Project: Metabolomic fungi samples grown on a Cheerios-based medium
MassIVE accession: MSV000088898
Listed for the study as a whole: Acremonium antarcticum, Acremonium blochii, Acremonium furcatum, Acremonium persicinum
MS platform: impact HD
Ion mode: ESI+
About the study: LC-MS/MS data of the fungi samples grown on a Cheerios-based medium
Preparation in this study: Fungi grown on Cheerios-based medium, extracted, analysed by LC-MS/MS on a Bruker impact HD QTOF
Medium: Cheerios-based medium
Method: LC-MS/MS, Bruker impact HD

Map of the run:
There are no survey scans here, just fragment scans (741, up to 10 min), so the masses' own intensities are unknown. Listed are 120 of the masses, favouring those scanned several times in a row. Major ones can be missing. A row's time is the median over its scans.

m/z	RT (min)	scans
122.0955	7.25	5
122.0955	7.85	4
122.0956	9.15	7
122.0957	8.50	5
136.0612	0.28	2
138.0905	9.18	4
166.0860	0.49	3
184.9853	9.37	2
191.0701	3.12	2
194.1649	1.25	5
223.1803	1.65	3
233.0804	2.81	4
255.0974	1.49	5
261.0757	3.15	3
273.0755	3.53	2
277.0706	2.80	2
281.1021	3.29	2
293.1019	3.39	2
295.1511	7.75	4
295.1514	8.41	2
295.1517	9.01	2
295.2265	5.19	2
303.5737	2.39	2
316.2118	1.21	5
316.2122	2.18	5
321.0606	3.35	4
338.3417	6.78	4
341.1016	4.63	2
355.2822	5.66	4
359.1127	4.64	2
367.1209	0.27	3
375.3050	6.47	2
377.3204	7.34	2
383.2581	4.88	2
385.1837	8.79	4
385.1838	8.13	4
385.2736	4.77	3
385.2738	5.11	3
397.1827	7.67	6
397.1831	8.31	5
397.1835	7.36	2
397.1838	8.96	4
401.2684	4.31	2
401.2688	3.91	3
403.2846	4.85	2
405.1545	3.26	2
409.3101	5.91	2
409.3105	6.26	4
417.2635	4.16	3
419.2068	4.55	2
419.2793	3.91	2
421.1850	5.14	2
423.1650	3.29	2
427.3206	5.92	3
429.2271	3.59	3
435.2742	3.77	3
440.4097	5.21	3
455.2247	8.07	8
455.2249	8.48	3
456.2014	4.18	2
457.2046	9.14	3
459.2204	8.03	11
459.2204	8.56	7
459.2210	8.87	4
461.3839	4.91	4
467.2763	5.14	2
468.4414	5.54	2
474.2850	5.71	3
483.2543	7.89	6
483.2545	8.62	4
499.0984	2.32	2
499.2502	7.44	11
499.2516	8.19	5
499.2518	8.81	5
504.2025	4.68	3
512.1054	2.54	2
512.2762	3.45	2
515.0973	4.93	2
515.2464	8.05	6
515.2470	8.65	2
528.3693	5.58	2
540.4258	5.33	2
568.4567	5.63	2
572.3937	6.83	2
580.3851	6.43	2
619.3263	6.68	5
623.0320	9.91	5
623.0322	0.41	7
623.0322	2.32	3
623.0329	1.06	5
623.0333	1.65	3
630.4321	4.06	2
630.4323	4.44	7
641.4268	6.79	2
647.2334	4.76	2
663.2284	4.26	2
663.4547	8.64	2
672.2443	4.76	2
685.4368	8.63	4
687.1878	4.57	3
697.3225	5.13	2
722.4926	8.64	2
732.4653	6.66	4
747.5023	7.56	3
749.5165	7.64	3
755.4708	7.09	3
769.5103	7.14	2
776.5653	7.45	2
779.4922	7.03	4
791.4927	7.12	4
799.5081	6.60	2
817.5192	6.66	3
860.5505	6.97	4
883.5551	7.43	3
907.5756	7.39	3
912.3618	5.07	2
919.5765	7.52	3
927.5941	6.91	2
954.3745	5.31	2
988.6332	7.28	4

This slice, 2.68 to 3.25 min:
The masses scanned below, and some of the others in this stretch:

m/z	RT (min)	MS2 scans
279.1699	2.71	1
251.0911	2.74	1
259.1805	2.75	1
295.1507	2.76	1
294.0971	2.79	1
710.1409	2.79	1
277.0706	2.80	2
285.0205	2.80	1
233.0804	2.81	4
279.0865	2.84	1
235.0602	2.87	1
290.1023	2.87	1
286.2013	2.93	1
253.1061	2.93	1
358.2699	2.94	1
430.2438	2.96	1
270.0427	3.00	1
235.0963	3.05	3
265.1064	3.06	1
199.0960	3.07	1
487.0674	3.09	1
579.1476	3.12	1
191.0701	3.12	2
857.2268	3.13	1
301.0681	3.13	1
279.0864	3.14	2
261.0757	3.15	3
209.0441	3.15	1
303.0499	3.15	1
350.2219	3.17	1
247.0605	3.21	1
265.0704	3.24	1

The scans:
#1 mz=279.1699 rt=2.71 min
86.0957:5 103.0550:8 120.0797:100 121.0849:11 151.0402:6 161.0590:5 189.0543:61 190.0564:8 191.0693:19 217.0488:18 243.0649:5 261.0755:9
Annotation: Ion C15H23N2O3+, likely [M+H]+ of C15H22N2O3; structure open. (p = 0.97).
Ranked candidates for C15H22N2O3 [M+H]+: H-Phe-Leu-OH, CC(C)CC(NC(=O)C(N)Cc1ccccc1)C(=O)O 0.14 | Phenylalanylisoleucine, CCC(C)C(NC(=O)C(N)Cc1ccccc1)C(=O)O 0.04 | something else 0.82
Fragment ions: 191.0693 C11H11O3+ loss of C4H12N2 | 161.0590 C10H9O2+ loss of C5H14N2O | 120.0797 C8H10N+ loss of C7H13NO3 | 86.0957 C5H12N+ loss of C10H11NO3

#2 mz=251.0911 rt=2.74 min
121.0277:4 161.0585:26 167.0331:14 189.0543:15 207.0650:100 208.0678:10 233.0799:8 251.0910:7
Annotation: Ion C13H15O5+, likely [M+H]+ of C13H14O5; structure open. (p = 0.99). Likely class: Benzopyrans.
Ranked candidates for C13H14O5 [M+H]+: 2-(2'-hydroxypropyl)-5-methyl-7,8-dihydroxy-chromone, Cc1cc(O)c(O)c2oc(CC(C)O)cc(=O)c12 0.24 | something else 0.76
Fragment ions: 251.0910 precursor | 233.0799 C13H13O4+ loss of H2O | 207.0650 C11H11O4+ loss of C2H4O | 189.0543 C11H9O3+ loss of C2H6O2 | 167.0331 C8H7O4+ loss of C5H8O | 161.0585 C10H9O2+ loss of C3H6O3 | 121.0277 C7H5O2+ loss of C6H10O3

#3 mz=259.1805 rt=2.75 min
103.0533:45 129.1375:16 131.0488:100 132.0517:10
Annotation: Ion C16H23N2O+, likely [M+H]+ of C16H22N2O; structure open. (p = 0.99).
Ranked candidates for C16H22N2O [M+H]+: CC1CN(C(=O)C=Cc2ccccc2)C(C)CN1C 0.35 | something else 0.65
Fragment ions: 131.0488 C9H7O+ loss of C7H16N2 | 129.1375 C7H17N2+ loss of C9H6O | 103.0533 C8H7+ loss of C8H16N2O

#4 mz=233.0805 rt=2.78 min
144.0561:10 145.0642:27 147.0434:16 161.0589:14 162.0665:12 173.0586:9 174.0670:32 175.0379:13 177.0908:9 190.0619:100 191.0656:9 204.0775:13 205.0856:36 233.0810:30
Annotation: Ion formula C13H13O4+; adduct and structure open. (p = 1.00).
Fragment ions: 233.0810 precursor | 205.0856 C12H13O3+ loss of CO | 204.0775 C12H12O3+• | 190.0619 C11H10O3+• | 177.0908 C11H13O2+ loss of C2O2 | 175.0379 C10H7O3+ loss of C3H6O | 174.0670 C11H10O2+• | 173.0586 C11H9O2+ loss of C2H4O2 | 162.0665 C10H10O2+• | 161.0589 C10H9O2+ loss of C3H4O2 | 147.0434 C9H7O2+ loss of C4H6O2 | 145.0642 C10H9O+ loss of C3H4O3 | 144.0561 C10H8O+•

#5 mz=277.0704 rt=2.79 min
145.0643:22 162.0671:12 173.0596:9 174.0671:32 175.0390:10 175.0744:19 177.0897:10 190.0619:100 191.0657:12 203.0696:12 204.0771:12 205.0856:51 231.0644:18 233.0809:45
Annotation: [M+H]+ of C14H12O6; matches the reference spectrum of COc1cc(O)c2c(c1)C1(OC2=O)C(=O)C(=O)CC1C. Regioisomers cannot be ruled out by MS2.
Fragment ions: 233.0809 C13H13O4+ loss of CO2 | 231.0644 C13H11O4+ loss of CH2O2 | 205.0856 C12H13O3+ loss of C2O3 | 204.0771 C12H12O3+• | 203.0696 C12H11O3+ loss of C2H2O3 | 190.0619 C11H10O3+• | 177.0897 C11H13O2+ loss of C3O4 | 175.0744 C11H11O2+ loss of C3H2O4 | 175.0390 C10H7O3+ loss of C4H6O3 | 174.0671 C11H10O2+• | 173.0596 C11H9O2+ loss of C3H4O4 | 162.0671 C10H10O2+• | 145.0643 C10H9O+ loss of C4H4O5

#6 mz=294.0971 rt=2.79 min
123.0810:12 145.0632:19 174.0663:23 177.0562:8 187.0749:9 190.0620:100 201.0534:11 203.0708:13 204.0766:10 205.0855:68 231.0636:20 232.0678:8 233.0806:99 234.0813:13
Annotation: Appears at about the same time as scan 5, and together they fit one molecule, C14H12O6, as [M+H]+ there and [M+NH4]+ here. So this ion is probably C14H16NO6+.
Fragment ions: 233.0806 C13H13O4+ loss of CH3NO2 | 231.0636 C13H11O4+ loss of CH5NO2 | 205.0855 C12H13O3+ loss of C2H3NO3 | 201.0534 C12H9O3+ loss of C2H7NO3 | 190.0620 C11H10O3+• | 187.0749 C12H11O2+ loss of C2H5NO4 | 174.0663 C11H10O2+•

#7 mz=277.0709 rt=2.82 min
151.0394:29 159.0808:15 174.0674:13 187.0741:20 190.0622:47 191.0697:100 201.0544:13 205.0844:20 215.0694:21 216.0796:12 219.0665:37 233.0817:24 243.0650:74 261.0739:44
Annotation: Ion formula probably C14H13O6+. (p = 0.58).
Fragment ions: 215.0694 C13H11O3+ loss of CH2O3 | 205.0844 C12H13O3+ loss of C2O3 | 201.0544 C12H9O3+ loss of C2H4O3 | 191.0697 C11H11O3+ loss of C3H2O3 | 190.0622 C11H10O3+• | 187.0741 C12H11O2+ loss of C2H2O4 | 174.0674 C11H10O2+•

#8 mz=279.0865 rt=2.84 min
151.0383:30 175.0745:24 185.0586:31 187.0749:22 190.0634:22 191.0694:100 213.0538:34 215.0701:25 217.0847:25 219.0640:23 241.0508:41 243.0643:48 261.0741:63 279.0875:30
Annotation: Ion C14H15O6+, likely [M+H]+ of C14H14O6; structure open. (p = 0.89).
Fragment ions: 279.0875 precursor | 261.0741 C14H13O5+ loss of H2O | 243.0643 C14H11O4+ loss of 2 H2O | 219.0640 C12H11O4+ loss of C2H4O2 | 217.0847 C13H13O3+ loss of CH2O3 | 215.0701 C13H11O3+ loss of CH2O2 + H2O | 213.0538 C13H9O3+ | 191.0694 C11H11O3+ loss of C3H4O3 | 187.0749 C12H11O2+ loss of C2H4O4 | 185.0586 C12H9O2+ loss of C2H6O4 | 175.0745 C11H11O2+ loss of C3H4O4 | 151.0383 C8H7O3+ loss of C6H8O3

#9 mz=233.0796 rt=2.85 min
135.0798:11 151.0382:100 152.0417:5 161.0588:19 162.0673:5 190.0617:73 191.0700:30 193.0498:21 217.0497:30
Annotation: Ion formula probably C13H13O4+. (p = 0.74).
Ranked candidates for C13H12O4 [M+H]+: Aloesone, CC(=O)Cc1cc(=O)c2c(C)cc(O)cc2o1 0.06 | Cassiachromone, CC(=O)Cc1cc(O)cc2oc(C)cc(=O)c12 0.05 | something else 0.89
Fragment ions: 217.0497 C12H9O4+ loss of CH4 | 191.0700 C11H11O3+ loss of C2H2O | 190.0617 C11H10O3+• | 161.0588 C10H9O2+ loss of C3H4O2 | 151.0382 C8H7O3+ loss of C5H6O | 135.0798 C9H11O+ loss of C4H2O3

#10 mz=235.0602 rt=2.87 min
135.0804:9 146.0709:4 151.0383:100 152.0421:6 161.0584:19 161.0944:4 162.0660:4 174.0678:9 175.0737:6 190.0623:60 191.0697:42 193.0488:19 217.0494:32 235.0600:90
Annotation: Ion C12H11O5+, likely [M+H]+ of C12H10O5; structure open. (p = 0.99).
Ranked candidates for C12H10O5 [M+H]+: Cc1cc(O)cc2oc(CC(=O)O)cc(=O)c12 (in silico) 0.09 | 2-(5-hydroxy-7-methyl-2-oxochromen-4-yl)acetic acid, Cc1cc(O)c2c(CC(=O)O)cc(=O)oc2c1 0.05 | COc1ccc2c(CC(=O)O)cc(=O)oc2c1 0.03 | something else 0.83
Fragment ions: 235.0600 precursor | 217.0494 C12H9O4+ loss of H2O | 193.0488 C10H9O4+ loss of C2H2O | 191.0697 C11H11O3+ loss of CO2 | 190.0623 C11H10O3+• | 161.0584 C10H9O2+ loss of C2H2O3 | 151.0383 C8H7O3+ loss of C4H4O2 | 135.0804 C9H11O+ loss of C3O4

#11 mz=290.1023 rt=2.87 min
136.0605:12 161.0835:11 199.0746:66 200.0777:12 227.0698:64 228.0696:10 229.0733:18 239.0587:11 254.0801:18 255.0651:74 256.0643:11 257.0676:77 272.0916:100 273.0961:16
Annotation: Ion C15H16NO5+, likely [M+H]+ of C15H15NO5; structure open. (p = 0.84).
Fragment ions: 272.0916 C15H14NO4+ loss of H2O | 257.0676 C14H11NO4+• | 255.0651 C15H11O4+ loss of H2O + NH3 | 254.0801 C15H12NO3+ loss of 2 H2O | 227.0698 C14H11O3+ loss of CH5NO2 | 199.0746 C13H11O2+ loss of C2H5NO3 | 161.0835 C10H11NO+• | 136.0605 C4H10NO4+ loss of C11H6O

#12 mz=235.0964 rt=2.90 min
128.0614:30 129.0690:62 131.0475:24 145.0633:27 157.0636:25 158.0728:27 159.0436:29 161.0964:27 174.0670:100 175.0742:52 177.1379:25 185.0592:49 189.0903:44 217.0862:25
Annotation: Ion C13H15O4+, likely [M+H]+ of C13H14O4; structure open. (p = 0.85).
Fragment ions: 189.0903 C12H13O2+ loss of CH2O2 | 185.0592 C12H9O2+ | 175.0742 C11H11O2+ loss of C2H4O2 | 174.0670 C11H10O2+• | 161.0964 C11H13O+ loss of C2H2O3 | 159.0436 C10H7O2+ loss of C3H8O2 | 158.0728 C11H10O+• | 157.0636 C11H9O+ loss of C2H6O3 | 145.0633 C10H9O+ loss of C3H6O3 | 129.0690 C10H9+ loss of C3H6O4 | 128.0614 C10H8+•

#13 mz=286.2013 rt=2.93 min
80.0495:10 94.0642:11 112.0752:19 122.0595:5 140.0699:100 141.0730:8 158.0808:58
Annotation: Ion formula C15H28NO4+; adduct and structure open. (p = 0.98).
Fragment ions: 158.0808 C7H12NO3+ loss of C8H16O | 140.0699 C7H10NO2+ loss of C8H18O2 | 122.0595 C7H8NO+ | 112.0752 C6H10NO+ loss of C9H18O3 | 94.0642 C6H8N+ loss of C9H20O4 | 80.0495 C5H6N+

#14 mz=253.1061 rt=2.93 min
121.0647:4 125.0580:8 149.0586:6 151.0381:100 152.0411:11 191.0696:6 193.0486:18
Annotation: Ion C13H17O5+, likely [M+H]+ of C13H16O5; structure open. (p = 0.95).
Fragment ions: 193.0486 C10H9O4+ loss of C3H8O | 191.0696 C11H11O3+ loss of C2H6O2 | 151.0381 C8H7O3+ loss of C5H10O2 | 149.0586 C9H9O2+ loss of C4H8O3 | 121.0647 C8H9O+ loss of C5H8O4

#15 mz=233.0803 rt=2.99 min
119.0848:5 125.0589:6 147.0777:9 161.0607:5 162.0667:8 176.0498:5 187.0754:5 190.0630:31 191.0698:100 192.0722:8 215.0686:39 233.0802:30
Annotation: Ion C13H13O4+, likely [M+H]+ of C13H12O4; structure open. (p = 0.74).
Ranked candidates for C13H12O4 [M+H]+: Cassiachromone, CC(=O)Cc1cc(O)cc2oc(C)cc(=O)c12 0.05 | Aloesone, CC(=O)Cc1cc(=O)c2c(C)cc(O)cc2o1 0.05 | something else 0.90
Fragment ions: 233.0802 precursor | 215.0686 C13H11O3+ loss of H2O | 191.0698 C11H11O3+ loss of C2H2O | 187.0754 C12H11O2+ loss of CH2O2 | 125.0589 C7H9O2+ loss of C6H4O2 | 119.0848 C9H11+ loss of C4H2O4

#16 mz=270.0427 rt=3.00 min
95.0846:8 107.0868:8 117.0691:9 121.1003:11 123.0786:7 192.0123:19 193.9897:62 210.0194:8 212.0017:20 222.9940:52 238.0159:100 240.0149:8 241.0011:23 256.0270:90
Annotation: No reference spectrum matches. No confident formula. Neutral losses: CH4O to 238.0159. Small ions: 117.0691 C9H9+, 95.0846 C7H11+.

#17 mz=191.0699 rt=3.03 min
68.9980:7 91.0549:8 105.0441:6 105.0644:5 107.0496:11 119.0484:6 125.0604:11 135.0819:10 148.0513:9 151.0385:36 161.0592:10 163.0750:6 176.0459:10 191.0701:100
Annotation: Ion C11H11O3+, likely [M+H]+ of C11H10O3; structure open. (p = 0.92). Likely class: Benzopyrans. This scan alone may not settle the call.
Ranked candidates for C11H10O3 [M+H]+: Altechromone A, Cc1cc(=O)c2c(C)cc(O)cc2o1 0.37 | 7-Hydroxy-3,5-dimethyl-1H-isochromen-1-one, Cc1cc2c(C)cc(O)cc2c(=O)o1 0.05 | Cc1cc(O)c2c(=O)cc(C)oc2c1 0.03 | something else 0.55
Fragment ions: 191.0701 precursor | 176.0459 C10H8O3+• | 163.0750 C10H11O2+ loss of CO | 161.0592 C10H9O2+ loss of CH2O | 151.0385 C8H7O3+ loss of C3H4 | 148.0513 C9H8O2+• | 119.0484 C8H7O+ loss of C3H4O2 | 107.0496 C7H7O+ loss of C4H4O2

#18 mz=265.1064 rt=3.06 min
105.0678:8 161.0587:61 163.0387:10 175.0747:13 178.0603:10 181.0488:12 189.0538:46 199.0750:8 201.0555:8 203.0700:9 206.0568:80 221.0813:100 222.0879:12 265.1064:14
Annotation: Ion C14H17O5+, likely [M+H]+ of C14H16O5; structure open. This scan alone may not settle the call. (p = 0.84).
Fragment ions: 265.1064 precursor | 222.0879 C12H14O4+• | 206.0568 C11H10O4+• | 203.0700 C12H11O3+ loss of C2H6O2 | 199.0750 C13H11O2+ | 189.0538 C11H9O3+ loss of C3H8O2 | 181.0488 C9H9O4+ loss of C5H8O | 175.0747 C11H11O2+ loss of C3H6O3 | 163.0387 C9H7O3+ loss of C5H10O2 | 161.0587 C10H9O2+ loss of C4H8O3

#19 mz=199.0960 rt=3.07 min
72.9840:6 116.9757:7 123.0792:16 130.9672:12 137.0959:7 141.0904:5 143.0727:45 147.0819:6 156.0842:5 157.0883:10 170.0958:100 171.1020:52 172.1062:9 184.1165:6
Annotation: Ion formula probably C10H15O4+. This scan alone may not settle the call. Much of the strong signal is not assigned to this ion.

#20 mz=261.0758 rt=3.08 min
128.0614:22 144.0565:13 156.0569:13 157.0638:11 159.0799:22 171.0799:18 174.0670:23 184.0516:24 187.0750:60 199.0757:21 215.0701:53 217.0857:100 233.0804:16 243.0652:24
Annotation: Ion C14H13O5+, likely [M+H]+ of C14H12O5; structure open. (p = 0.81).
Fragment ions: 243.0652 C14H11O4+ loss of H2O | 233.0804 C13H13O4+ loss of CO | 217.0857 C13H13O3+ loss of CO2 | 215.0701 C13H11O3+ loss of CH2O2 | 187.0750 C12H11O2+ loss of C2H2O3 | 184.0516 C12H8O2+• | 174.0670 C11H10O2+• | 171.0799 C12H11O+ loss of C2H2O4 | 159.0799 C11H11O+ loss of C3H2O4 | 157.0638 C11H9O+ loss of C3H4O4 | 156.0569 C11H8O+• | 144.0565 C10H8O+• | 128.0614 C10H8+•

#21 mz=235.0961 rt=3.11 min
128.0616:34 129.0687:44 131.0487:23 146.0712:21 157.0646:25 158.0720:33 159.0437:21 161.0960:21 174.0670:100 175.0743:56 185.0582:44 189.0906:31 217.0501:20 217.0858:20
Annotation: Ion formula C13H15O4+; adduct and structure open. (p = 1.00).
Fragment ions: 217.0858 C13H13O3+ loss of H2O | 189.0906 C12H13O2+ loss of CH2O2 | 185.0582 C12H9O2+ | 175.0743 C11H11O2+ loss of C2H4O2 | 174.0670 C11H10O2+• | 161.0960 C11H13O+ loss of C2H2O3 | 159.0437 C10H7O2+ loss of C3H8O2 | 158.0720 C11H10O+• | 157.0646 C11H9O+ loss of C2H6O3 | 146.0712 C10H10O+• | 131.0487 C9H7O+ loss of C4H8O3 | 129.0687 C10H9+ loss of C3H6O4 | 128.0616 C10H8+•

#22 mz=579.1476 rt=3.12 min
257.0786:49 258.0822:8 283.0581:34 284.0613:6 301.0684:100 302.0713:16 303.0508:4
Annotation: Ion formula C28H28NaO12+; adduct and structure open. (p = 0.97).
Fragment ions: 301.0684 C16H13O6+ | 283.0581 C16H11O5+

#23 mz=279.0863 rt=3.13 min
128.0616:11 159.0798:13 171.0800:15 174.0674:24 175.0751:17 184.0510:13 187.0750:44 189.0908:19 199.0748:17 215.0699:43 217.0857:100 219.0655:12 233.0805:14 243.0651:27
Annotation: Ion C14H15O6+, likely [M+H]+ of C14H14O6; structure open. (p = 0.95).
Fragment ions: 243.0651 C14H11O4+ loss of 2 H2O | 233.0805 C13H13O4+ loss of CH2O2 | 217.0857 C13H13O3+ loss of CH2O3 | 215.0699 C13H11O3+ loss of CH2O2 + H2O | 199.0748 C13H11O2+ loss of CH4O4 | 189.0908 C12H13O2+ loss of C2H2O4 | 187.0750 C12H11O2+ loss of C2H4O4 | 184.0510 C12H8O2+• | 175.0751 C11H11O2+ loss of C3H4O4 | 174.0674 C11H10O2+• | 171.0800 C12H11O+ loss of C2H4O5 | 159.0798 C11H11O+ loss of C3H4O5 | 128.0616 C10H8+•

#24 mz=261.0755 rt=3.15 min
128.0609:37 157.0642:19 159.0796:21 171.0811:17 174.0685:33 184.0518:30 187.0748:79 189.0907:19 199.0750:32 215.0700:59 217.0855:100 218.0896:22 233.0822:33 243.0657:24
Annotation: Appears at about the same time as scan 23, and the two masses fit one molecule, C14H14O6, as [M+H]+ there and [M+H-H2O]+ here. The ion is then C14H13O5+.
Fragment ions: 217.0855 C13H13O3+ loss of CO2 | 215.0700 C13H11O3+ loss of CH2O2 | 199.0750 C13H11O2+ loss of CH2O3 | 189.0907 C12H13O2+ loss of C2O3 | 187.0748 C12H11O2+ loss of C2H2O3 | 184.0518 C12H8O2+• | 159.0796 C11H11O+ loss of C3H2O4 | 157.0642 C11H9O+ loss of C3H4O4 | 128.0609 C10H8+•

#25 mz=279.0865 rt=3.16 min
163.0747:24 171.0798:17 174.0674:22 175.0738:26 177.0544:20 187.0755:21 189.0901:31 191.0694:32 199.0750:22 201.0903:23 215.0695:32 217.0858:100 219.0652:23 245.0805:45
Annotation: Ion C14H15O6+, likely [M+H]+ of C14H14O6; structure open. (p = 0.93).
Fragment ions: 219.0652 C12H11O4+ loss of C2H4O2 | 217.0858 C13H13O3+ loss of CH2O3 | 215.0695 C13H11O3+ loss of CH2O2 + H2O | 201.0903 C13H13O2+ loss of CH2O4 | 199.0750 C13H11O2+ loss of CH4O4 | 191.0694 C11H11O3+ loss of C3H4O3 | 189.0901 C12H13O2+ loss of C2H2O4 | 187.0755 C12H11O2+ loss of C2H4O4 | 177.0544 C10H9O3+ loss of C4H6O3 | 175.0738 C11H11O2+ loss of C3H4O4 | 174.0674 C11H10O2+• | 171.0798 C12H11O+ loss of C2H4O5 | 163.0747 C10H11O2+ loss of C4H4O4

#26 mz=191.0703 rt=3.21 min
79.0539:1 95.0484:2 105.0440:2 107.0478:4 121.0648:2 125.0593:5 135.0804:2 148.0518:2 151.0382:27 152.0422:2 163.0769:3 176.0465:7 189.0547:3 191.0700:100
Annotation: Ion formula C11H11O3+; adduct and structure open. (p = 1.00). Likely class: Benzopyrans.
Fragment ions: 191.0700 precursor | 176.0465 C10H8O3+• | 151.0382 C8H7O3+ loss of C3H4 | 135.0804 C9H11O+ loss of C2O2 | 125.0593 C7H9O2+ loss of C4H2O | 121.0648 C8H9O+ loss of C3H2O2 | 107.0478 C7H7O+ loss of C4H4O2 | 95.0484 C6H7O+ loss of C5H4O2 | 79.0539 C6H7+ loss of C5H4O3

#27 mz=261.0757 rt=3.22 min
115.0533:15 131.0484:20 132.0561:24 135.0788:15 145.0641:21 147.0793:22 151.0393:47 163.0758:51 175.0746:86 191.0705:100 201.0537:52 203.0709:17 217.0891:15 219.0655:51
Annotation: Appears at about the same time as scan 23, and together they fit one molecule, C14H14O6, as [M+H]+ there and [M+H-H2O]+ here. So this ion is probably C14H13O5+.
Ranked candidates for C14H12O5 [M+H]+: 8-acetyl-4-methyl-2-oxo-2H-chromen-7-yl acetate, CC(=O)Oc1ccc2c(C)cc(=O)oc2c1C(C)=O 0.20 | (6-acetyl-4-methyl-2-oxochromen-7-yl) acetate, CC(=O)Oc1cc2oc(=O)cc(C)c2cc1C(C)=O 0.10 | 2-(8-acetyl-4-methyl-2-oxochromen-7-yl)oxyacetaldehyde, CC(=O)c1c(OCC=O)ccc2c(C)cc(=O)oc12 0.04 | something else 0.66
Fragment ions: 201.0537 C12H9O3+ loss of C2H4O2 | 175.0746 C11H11O2+ loss of C3H2O3 | 151.0393 C8H7O3+ loss of C6H6O2 | 147.0793 C10H11O+ loss of C4H2O4 | 145.0641 C10H9O+ loss of C4H4O4 | 132.0561 C9H8O+• | 131.0484 C9H7O+ loss of C5H6O4 | 115.0533 C9H7+ loss of C5H6O5

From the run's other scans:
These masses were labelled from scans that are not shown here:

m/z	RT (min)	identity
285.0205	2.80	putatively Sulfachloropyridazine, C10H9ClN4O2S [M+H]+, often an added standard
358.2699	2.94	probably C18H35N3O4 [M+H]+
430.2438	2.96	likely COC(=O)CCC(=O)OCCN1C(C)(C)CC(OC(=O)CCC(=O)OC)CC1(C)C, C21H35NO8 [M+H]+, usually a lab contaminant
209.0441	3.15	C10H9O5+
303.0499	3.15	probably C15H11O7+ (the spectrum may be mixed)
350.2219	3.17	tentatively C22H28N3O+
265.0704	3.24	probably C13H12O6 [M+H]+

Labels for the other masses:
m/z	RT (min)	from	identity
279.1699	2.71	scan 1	probably C15H22N2O3 [M+H]+
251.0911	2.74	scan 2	probably C13H14O5 [M+H]+
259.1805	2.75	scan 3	probably C16H22N2O [M+H]+
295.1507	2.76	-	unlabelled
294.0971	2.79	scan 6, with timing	probably [M+NH4]+ of the molecule that gives 277.0706 (putatively COc1cc(O)c2c(c1)C1(OC2=O)C(=O)C(=O)CC1C)
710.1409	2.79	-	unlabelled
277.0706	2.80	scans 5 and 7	putatively COc1cc(O)c2c(c1)C1(OC2=O)C(=O)C(=O)CC1C, C14H12O6 [M+H]+
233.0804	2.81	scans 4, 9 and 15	probably C13H12O4 [M+H]+
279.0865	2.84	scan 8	probably C14H14O6 [M+H]+
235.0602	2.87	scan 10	probably C12H10O5 [M+H]+
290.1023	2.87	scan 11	probably C15H15NO5 [M+H]+
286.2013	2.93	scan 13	C15H28NO4+
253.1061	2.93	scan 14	probably C13H16O5 [M+H]+
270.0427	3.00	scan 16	unlabelled
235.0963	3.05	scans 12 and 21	probably C13H14O4 [M+H]+
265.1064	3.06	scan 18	probably C14H16O5 [M+H]+
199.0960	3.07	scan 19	tentatively C10H15O4+ (the spectrum may be mixed)
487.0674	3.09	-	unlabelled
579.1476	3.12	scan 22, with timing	probably [2M+Na]+ of the molecule that gives 279.0864 (C14H14O6)
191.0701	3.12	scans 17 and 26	probably C11H10O3 [M+H]+
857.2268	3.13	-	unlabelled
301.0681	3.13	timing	probably [M+Na]+ of the molecule that gives 279.0864 (C14H14O6)
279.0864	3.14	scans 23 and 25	probably C14H14O6 [M+H]+
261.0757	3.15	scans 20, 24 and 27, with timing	probably [M+H-H2O]+ of the molecule that gives 279.0864 (C14H14O6)
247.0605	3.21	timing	probably [M+H-H2O]+ of the molecule that gives 265.0704 (C13H12O6)

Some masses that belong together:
- At 2.80 min, 2 masses probably come from one molecule, putatively COc1cc(O)c2c(c1)C1(OC2=O)C(=O)C(=O)CC1C (C14H12O6): 277.0706 [M+H]+ and 294.0971 [M+NH4]+.
- At 3.14 min, 4 masses probably come from one molecule, C14H14O6: 279.0864 [M+H]+, 301.0681 [M+Na]+, 261.0757 [M+H-H2O]+ and 579.1476 [2M+Na]+.
- At 3.24 min, 2 masses probably come from one molecule, C13H12O6: 265.0704 [M+H]+ and 247.0605 [M+H-H2O]+.